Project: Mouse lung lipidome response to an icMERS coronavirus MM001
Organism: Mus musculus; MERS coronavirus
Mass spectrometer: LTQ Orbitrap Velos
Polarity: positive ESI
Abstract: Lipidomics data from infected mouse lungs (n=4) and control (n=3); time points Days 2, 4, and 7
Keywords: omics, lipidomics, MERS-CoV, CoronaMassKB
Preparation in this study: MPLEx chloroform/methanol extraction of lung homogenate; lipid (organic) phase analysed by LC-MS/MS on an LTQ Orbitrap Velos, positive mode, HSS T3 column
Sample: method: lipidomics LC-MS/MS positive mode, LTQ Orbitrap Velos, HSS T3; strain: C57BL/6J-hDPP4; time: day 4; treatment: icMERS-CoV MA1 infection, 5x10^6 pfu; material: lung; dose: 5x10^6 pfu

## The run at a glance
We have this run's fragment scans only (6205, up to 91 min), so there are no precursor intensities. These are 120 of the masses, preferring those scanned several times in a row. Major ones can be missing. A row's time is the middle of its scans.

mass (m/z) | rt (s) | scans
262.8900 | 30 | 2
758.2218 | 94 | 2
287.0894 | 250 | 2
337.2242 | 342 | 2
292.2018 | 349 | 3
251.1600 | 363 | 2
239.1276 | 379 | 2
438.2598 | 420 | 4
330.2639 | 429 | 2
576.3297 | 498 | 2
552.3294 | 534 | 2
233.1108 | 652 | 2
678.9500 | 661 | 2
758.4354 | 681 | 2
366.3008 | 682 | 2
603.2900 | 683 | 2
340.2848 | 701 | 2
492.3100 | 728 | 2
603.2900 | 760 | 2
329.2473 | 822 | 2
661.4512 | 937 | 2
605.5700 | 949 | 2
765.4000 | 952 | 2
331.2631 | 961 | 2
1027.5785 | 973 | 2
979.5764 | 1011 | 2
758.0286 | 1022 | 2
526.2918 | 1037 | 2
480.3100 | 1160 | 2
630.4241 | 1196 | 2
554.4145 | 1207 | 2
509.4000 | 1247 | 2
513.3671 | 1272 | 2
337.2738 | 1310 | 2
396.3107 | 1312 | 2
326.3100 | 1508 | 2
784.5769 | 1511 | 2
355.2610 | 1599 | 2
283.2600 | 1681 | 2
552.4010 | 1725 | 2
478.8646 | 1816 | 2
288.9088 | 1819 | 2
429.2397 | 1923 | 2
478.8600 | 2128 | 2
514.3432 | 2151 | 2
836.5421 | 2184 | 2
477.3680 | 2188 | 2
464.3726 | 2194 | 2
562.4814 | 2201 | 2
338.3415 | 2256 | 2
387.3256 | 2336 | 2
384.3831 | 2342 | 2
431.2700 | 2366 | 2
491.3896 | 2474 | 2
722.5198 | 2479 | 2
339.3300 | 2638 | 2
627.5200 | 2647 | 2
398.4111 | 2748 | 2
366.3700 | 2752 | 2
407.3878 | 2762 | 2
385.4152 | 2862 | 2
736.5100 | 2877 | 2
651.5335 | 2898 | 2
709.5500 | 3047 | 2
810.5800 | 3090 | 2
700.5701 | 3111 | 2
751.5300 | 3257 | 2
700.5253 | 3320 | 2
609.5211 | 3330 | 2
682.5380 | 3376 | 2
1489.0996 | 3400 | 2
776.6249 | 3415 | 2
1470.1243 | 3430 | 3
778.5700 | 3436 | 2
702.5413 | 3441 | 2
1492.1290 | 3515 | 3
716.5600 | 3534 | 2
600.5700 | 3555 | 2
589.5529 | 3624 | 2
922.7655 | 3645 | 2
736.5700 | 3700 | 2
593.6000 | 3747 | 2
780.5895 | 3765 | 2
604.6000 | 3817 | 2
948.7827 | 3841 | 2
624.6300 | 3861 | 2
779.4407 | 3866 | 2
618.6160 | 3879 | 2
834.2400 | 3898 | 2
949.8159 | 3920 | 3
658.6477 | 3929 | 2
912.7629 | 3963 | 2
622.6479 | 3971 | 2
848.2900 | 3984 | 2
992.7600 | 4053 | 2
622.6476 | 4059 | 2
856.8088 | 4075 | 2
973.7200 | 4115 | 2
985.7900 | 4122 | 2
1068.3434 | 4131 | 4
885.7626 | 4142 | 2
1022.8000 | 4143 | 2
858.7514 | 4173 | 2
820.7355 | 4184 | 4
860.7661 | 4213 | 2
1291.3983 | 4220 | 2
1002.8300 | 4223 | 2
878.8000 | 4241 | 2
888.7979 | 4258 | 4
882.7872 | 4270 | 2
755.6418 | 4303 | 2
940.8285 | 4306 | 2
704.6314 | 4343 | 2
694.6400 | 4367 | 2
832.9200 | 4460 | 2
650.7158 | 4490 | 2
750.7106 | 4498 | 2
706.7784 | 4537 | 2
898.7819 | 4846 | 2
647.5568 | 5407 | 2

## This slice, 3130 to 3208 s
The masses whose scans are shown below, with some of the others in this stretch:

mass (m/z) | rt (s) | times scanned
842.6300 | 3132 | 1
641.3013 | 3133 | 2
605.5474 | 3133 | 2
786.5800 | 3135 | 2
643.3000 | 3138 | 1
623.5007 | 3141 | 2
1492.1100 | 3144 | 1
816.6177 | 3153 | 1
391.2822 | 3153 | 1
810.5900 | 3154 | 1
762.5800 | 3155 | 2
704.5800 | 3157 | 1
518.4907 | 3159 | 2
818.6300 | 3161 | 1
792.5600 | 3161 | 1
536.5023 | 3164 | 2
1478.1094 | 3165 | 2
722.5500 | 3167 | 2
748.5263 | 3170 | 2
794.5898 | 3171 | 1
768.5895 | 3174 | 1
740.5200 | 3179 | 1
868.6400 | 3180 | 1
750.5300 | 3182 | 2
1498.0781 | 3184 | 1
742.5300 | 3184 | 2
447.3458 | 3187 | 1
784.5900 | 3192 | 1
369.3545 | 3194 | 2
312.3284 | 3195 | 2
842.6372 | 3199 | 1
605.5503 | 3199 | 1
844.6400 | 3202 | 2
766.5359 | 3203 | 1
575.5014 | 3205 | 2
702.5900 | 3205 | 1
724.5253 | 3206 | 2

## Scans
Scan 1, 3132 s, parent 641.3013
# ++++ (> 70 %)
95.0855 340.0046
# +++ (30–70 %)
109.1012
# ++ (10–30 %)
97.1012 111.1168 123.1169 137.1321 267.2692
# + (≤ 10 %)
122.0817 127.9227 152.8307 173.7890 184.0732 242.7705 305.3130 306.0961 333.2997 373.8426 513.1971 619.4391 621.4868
Small ions: 137.1321 C10H17+, 123.1169 C9H15+, 111.1168 C8H15+, 109.1012 C8H13+, 97.1012 C7H13+, 95.0855 C7H11+.

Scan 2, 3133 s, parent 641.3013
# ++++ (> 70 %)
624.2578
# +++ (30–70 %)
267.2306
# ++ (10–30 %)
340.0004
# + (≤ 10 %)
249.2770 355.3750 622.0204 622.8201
Candidate ion formulas, none certain: C28H49O16+ 0.23.

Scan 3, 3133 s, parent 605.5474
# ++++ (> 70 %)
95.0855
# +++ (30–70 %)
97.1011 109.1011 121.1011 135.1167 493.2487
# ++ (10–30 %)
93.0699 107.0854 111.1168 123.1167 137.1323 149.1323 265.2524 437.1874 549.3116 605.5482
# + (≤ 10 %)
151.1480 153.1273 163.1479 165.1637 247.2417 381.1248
C39H73O4+; most likely C39H74O5 as [M+H-H2O]+. No structure assigned.
Assigned peaks:
- 93.0699: C7H9+
- 95.0855: C7H11+
- 97.1011: C7H13+
- 107.0854: C8H11+
- 109.1011: C8H13+
- 111.1168: C8H15+
- 121.1011: C9H13+
- 123.1167: C9H15+
- 135.1167: C10H15+
- 137.1323: C10H17+
- 149.1323: C11H17+
- 151.1480: C11H19+
- 163.1479: C12H19+
- 247.2417: C18H31+
- 265.2524: C18H33O+
- 605.5482: precursor

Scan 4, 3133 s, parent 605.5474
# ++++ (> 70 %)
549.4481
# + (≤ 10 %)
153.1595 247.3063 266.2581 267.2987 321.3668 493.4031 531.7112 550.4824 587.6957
The ion is C39H73O4+. This scan alone may not settle the call.

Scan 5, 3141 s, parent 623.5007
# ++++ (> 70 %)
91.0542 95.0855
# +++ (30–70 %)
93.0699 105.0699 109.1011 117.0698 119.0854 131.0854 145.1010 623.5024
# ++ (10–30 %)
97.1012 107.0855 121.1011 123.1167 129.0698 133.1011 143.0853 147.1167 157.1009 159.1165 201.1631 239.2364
C41H67O4+; most likely C41H68O5 as [M+H-H2O]+. No structure assigned.
Assigned peaks:
- 91.0542: C7H7+
- 93.0699: C7H9+
- 95.0855: C7H11+
- 97.1012: C7H13+
- 105.0699: C8H9+
- 107.0855: C8H11+
- 109.1011: C8H13+
- 117.0698: C9H9+
- 119.0854: C9H11+
- 121.1011: C9H13+
- 123.1167: C9H15+
- 129.0698: C10H9+
- 131.0854: C10H11+
- 133.1011: C10H13+
- 143.0853: C11H11+
- 145.1010: C11H13+
- 147.1167: C11H15+
- 157.1009: C12H13+
- 159.1165: C12H15+
- 201.1631: C15H21+
- 239.2364: C16H31O+
- 623.5024: precursor

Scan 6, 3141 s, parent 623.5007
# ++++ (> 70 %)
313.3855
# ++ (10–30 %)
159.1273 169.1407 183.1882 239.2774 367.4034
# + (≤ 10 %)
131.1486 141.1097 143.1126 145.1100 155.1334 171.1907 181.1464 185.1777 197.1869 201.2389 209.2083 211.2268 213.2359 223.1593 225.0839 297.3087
The ion is C41H67O4+. This scan alone may not settle the call.

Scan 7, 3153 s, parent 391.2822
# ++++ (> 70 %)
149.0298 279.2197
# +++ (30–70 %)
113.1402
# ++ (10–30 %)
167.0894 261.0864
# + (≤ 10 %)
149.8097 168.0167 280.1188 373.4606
Ion formula probably C24H39O4+. This scan alone may not settle the call. Some main peaks are unassigned, so the spectrum may be mixed.

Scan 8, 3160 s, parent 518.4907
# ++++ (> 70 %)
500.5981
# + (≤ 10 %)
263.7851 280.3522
The ion is C34H64NO2+. This scan alone may not settle the call. Some main peaks are unassigned, so the spectrum may be mixed.

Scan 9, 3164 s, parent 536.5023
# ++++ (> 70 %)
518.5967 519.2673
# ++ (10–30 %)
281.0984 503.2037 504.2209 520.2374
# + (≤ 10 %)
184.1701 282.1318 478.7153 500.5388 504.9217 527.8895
Likely siloxane background ion. This scan alone may not settle the call.

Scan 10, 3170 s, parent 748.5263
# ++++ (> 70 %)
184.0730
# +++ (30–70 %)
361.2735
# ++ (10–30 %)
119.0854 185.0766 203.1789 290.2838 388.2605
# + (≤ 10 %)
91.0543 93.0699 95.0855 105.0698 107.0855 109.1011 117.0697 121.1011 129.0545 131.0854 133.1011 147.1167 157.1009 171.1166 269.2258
The ion is C43H75NO7P+.
Assigned peaks:
- 91.0543: C7H7+
- 93.0699: C7H9+
- 95.0855: C7H11+
- 105.0698: C8H9+
- 107.0855: C8H11+
- 109.1011: C8H13+
- 117.0697: C9H9+
- 119.0854: C9H11+
- 121.1011: C9H13+
- 129.0545: C6H9O3+
- 131.0854: C10H11+
- 133.1011: C10H13+
- 184.0730: C5H15NO4P+
- 203.1789: C15H23+
- 269.2258: C20H29+
- 290.2838: C20H36N+
- 361.2735: C23H37O3+

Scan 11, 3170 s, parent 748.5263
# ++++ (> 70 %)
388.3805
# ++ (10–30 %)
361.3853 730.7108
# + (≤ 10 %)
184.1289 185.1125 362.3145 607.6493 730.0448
The ion is C43H75NO7P+. Likely class: Glycerophospholipids. This scan alone may not settle the call.
Assigned peaks:
- 361.3853: C26H49+
- 388.3805: C23H50NO3+

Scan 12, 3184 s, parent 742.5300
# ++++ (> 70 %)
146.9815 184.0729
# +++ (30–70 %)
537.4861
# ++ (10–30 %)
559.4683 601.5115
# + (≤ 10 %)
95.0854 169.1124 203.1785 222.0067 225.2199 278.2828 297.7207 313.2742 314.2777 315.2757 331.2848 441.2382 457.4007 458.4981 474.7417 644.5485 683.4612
Neutral losses: C2H8NO4P to 601.5115. Small ions: 95.0854 C7H11+. Candidate ion formulas, none certain: C39H78NNaO8P+ 0.21.

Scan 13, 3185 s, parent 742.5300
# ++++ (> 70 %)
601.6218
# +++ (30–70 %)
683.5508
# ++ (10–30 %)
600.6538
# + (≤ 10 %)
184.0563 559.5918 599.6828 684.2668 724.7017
Ion formula probably C41H75NO8P+. What was isolated is the M+2 isotope of that ion.

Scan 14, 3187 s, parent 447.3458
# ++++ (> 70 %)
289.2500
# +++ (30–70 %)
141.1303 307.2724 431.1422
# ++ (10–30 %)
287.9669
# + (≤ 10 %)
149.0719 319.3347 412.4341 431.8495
Ion formula probably C28H47O4+. Some main peaks are unassigned, so the spectrum may be mixed.

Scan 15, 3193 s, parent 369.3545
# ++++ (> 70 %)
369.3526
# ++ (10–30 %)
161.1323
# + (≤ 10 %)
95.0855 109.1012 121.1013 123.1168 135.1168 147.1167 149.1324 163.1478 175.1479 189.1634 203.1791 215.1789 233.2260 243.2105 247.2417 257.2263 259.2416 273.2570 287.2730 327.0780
[M+H-H2O]+ of C27H46O; a weak lead is Cholesterol, CC(C)CCCC(C)C1CCC2C3CC=C4CC(O)CCC4(C)C3CCC12C or something close to it. Likely class: Steroids and steroid derivatives.
Chance of each structure for C27H46O [M+H-H2O]+:
- Cholesterol, CC(C)CCCC(C)C1CCC2C3CC=C4CC(O)CCC4(C)C3CCC12C 31%
- other 69%
Assigned peaks:
- 95.0855: C7H11+
- 109.1012: C8H13+
- 121.1013: C9H13+
- 123.1168: C9H15+
- 135.1168: C10H15+
- 147.1167: C11H15+
- 149.1324: C11H17+
- 161.1323: C12H17+
- 163.1478: C12H19+
- 175.1479: C13H19+ (C14H26 lost)
- 189.1634: C14H21+ (C13H24 lost)
- 203.1791: C15H23+ (C12H22 lost)
- 215.1789: C16H23+ (C11H22 lost)
- 233.2260: C17H29+ (C10H16 lost)
- 243.2105: C18H27+ (C9H18 lost)
- 247.2417: C18H31+ (C9H14 lost)
- 257.2263: C19H29+ (C8H16 lost)
- 259.2416: C19H31+ (C8H14 lost)
- 273.2570: C20H33+ (C7H12 lost)
- 287.2730: C21H35+ (C6H10 lost)
- 369.3526: precursor

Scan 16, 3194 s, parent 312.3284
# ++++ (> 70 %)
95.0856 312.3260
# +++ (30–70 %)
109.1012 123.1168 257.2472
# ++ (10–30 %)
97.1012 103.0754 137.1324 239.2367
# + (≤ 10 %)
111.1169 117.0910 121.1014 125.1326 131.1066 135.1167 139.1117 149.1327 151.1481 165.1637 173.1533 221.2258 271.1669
Small ions: 111.1169 C8H15+, 109.1012 C8H13+, 97.1012 C7H13+, 95.0856 C7H11+.

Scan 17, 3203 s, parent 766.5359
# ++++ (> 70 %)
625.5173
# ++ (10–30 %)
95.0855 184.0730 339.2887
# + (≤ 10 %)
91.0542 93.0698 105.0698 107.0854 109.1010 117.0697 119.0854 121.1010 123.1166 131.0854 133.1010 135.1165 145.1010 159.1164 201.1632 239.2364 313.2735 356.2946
The ion is C43H77NO8P+.

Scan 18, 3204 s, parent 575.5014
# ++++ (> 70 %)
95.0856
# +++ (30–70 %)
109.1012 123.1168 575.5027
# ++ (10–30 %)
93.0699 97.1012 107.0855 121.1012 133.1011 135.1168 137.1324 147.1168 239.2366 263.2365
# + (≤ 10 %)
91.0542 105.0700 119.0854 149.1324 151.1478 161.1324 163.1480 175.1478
Ion formula probably C37H67O4+.
Assigned peaks:
- 91.0542: C7H7+
- 93.0699: C7H9+
- 95.0856: C7H11+
- 97.1012: C7H13+
- 105.0700: C8H9+
- 107.0855: C8H11+
- 109.1012: C8H13+
- 119.0854: C9H11+
- 121.1012: C9H13+
- 123.1168: C9H15+
- 133.1011: C10H13+
- 135.1168: C10H15+
- 137.1324: C10H17+
- 147.1168: C11H15+
- 149.1324: C11H17+
- 151.1478: C11H19+
- 161.1324: C12H17+
- 163.1480: C12H19+
- 175.1478: C13H19+
- 239.2366: C16H31O+
- 263.2365: C18H31O+
- 575.5027: precursor

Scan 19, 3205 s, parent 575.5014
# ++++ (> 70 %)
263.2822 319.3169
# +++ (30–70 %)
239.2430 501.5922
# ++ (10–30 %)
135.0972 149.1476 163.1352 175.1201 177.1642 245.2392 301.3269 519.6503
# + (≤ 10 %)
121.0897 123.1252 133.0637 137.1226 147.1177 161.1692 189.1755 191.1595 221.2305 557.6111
The ion is C37H67O4+. This scan alone may not settle the call.

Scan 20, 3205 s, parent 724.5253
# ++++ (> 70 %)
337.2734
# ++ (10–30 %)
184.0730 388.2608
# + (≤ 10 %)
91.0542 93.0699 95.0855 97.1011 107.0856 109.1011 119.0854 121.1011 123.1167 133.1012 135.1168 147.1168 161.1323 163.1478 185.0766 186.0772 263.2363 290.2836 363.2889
Tentatively the lipid PE O-36:5 (C41H74NO7P, [M+H]+).
Assigned peaks:
- 95.0855: C7H11+
- 109.1011: C8H13+
- 184.0730: C5H15NO4P+
- 290.2836: C20H36N+
- 337.2734: C21H37O3+

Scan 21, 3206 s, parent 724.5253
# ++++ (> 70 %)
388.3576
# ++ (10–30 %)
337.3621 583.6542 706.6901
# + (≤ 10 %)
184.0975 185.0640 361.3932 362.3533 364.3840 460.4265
Tentatively the lipid PE O-36:5 (C41H74NO7P, [M+H]+). This scan alone may not settle the call.
Assigned peaks:
- 388.3576: C26H46NO+

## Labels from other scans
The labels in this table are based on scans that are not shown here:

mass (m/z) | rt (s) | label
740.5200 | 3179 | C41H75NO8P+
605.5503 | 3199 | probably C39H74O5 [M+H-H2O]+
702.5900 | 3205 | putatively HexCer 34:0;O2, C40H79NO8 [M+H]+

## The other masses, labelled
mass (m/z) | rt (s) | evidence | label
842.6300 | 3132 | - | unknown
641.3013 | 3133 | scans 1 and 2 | unknown
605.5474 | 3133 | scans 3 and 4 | probably C39H74O5 [M+H-H2O]+
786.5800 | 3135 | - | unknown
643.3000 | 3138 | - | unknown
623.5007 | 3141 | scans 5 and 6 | probably C41H68O5 [M+H-H2O]+
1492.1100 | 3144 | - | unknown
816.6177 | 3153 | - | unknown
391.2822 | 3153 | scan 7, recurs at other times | tentatively C24H39O4+ (the spectrum may be mixed) (perhaps background, or a peak's tail)
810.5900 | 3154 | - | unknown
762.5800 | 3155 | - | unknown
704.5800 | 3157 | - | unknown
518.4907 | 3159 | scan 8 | probably C34H64NO2+ (the spectrum may be mixed)
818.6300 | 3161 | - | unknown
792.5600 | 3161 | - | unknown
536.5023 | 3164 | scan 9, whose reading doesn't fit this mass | unknown
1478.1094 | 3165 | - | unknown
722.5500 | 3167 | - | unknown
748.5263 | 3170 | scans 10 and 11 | C43H75NO7P+
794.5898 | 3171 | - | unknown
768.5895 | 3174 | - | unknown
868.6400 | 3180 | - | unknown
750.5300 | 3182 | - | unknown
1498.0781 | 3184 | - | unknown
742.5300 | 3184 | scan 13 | perhaps an isotope peak of C41H75NO8P+
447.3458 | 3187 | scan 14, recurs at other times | tentatively C28H47O4+ (the spectrum may be mixed) (perhaps background, or a peak's tail)
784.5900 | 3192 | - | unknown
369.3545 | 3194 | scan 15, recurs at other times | tentatively Cholesterol or an isomer, C27H46O [M+H-H2O]+ (perhaps background, or a peak's tail)
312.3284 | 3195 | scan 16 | unknown
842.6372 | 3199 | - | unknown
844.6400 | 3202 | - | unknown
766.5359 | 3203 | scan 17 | probably C43H77NO8P+
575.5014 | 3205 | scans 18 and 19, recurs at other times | tentatively C37H67O4+ (perhaps background, or a peak's tail)
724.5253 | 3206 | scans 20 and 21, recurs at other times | tentatively PE O-36:5, C41H74NO7P [M+H]+ (perhaps background, or a peak's tail)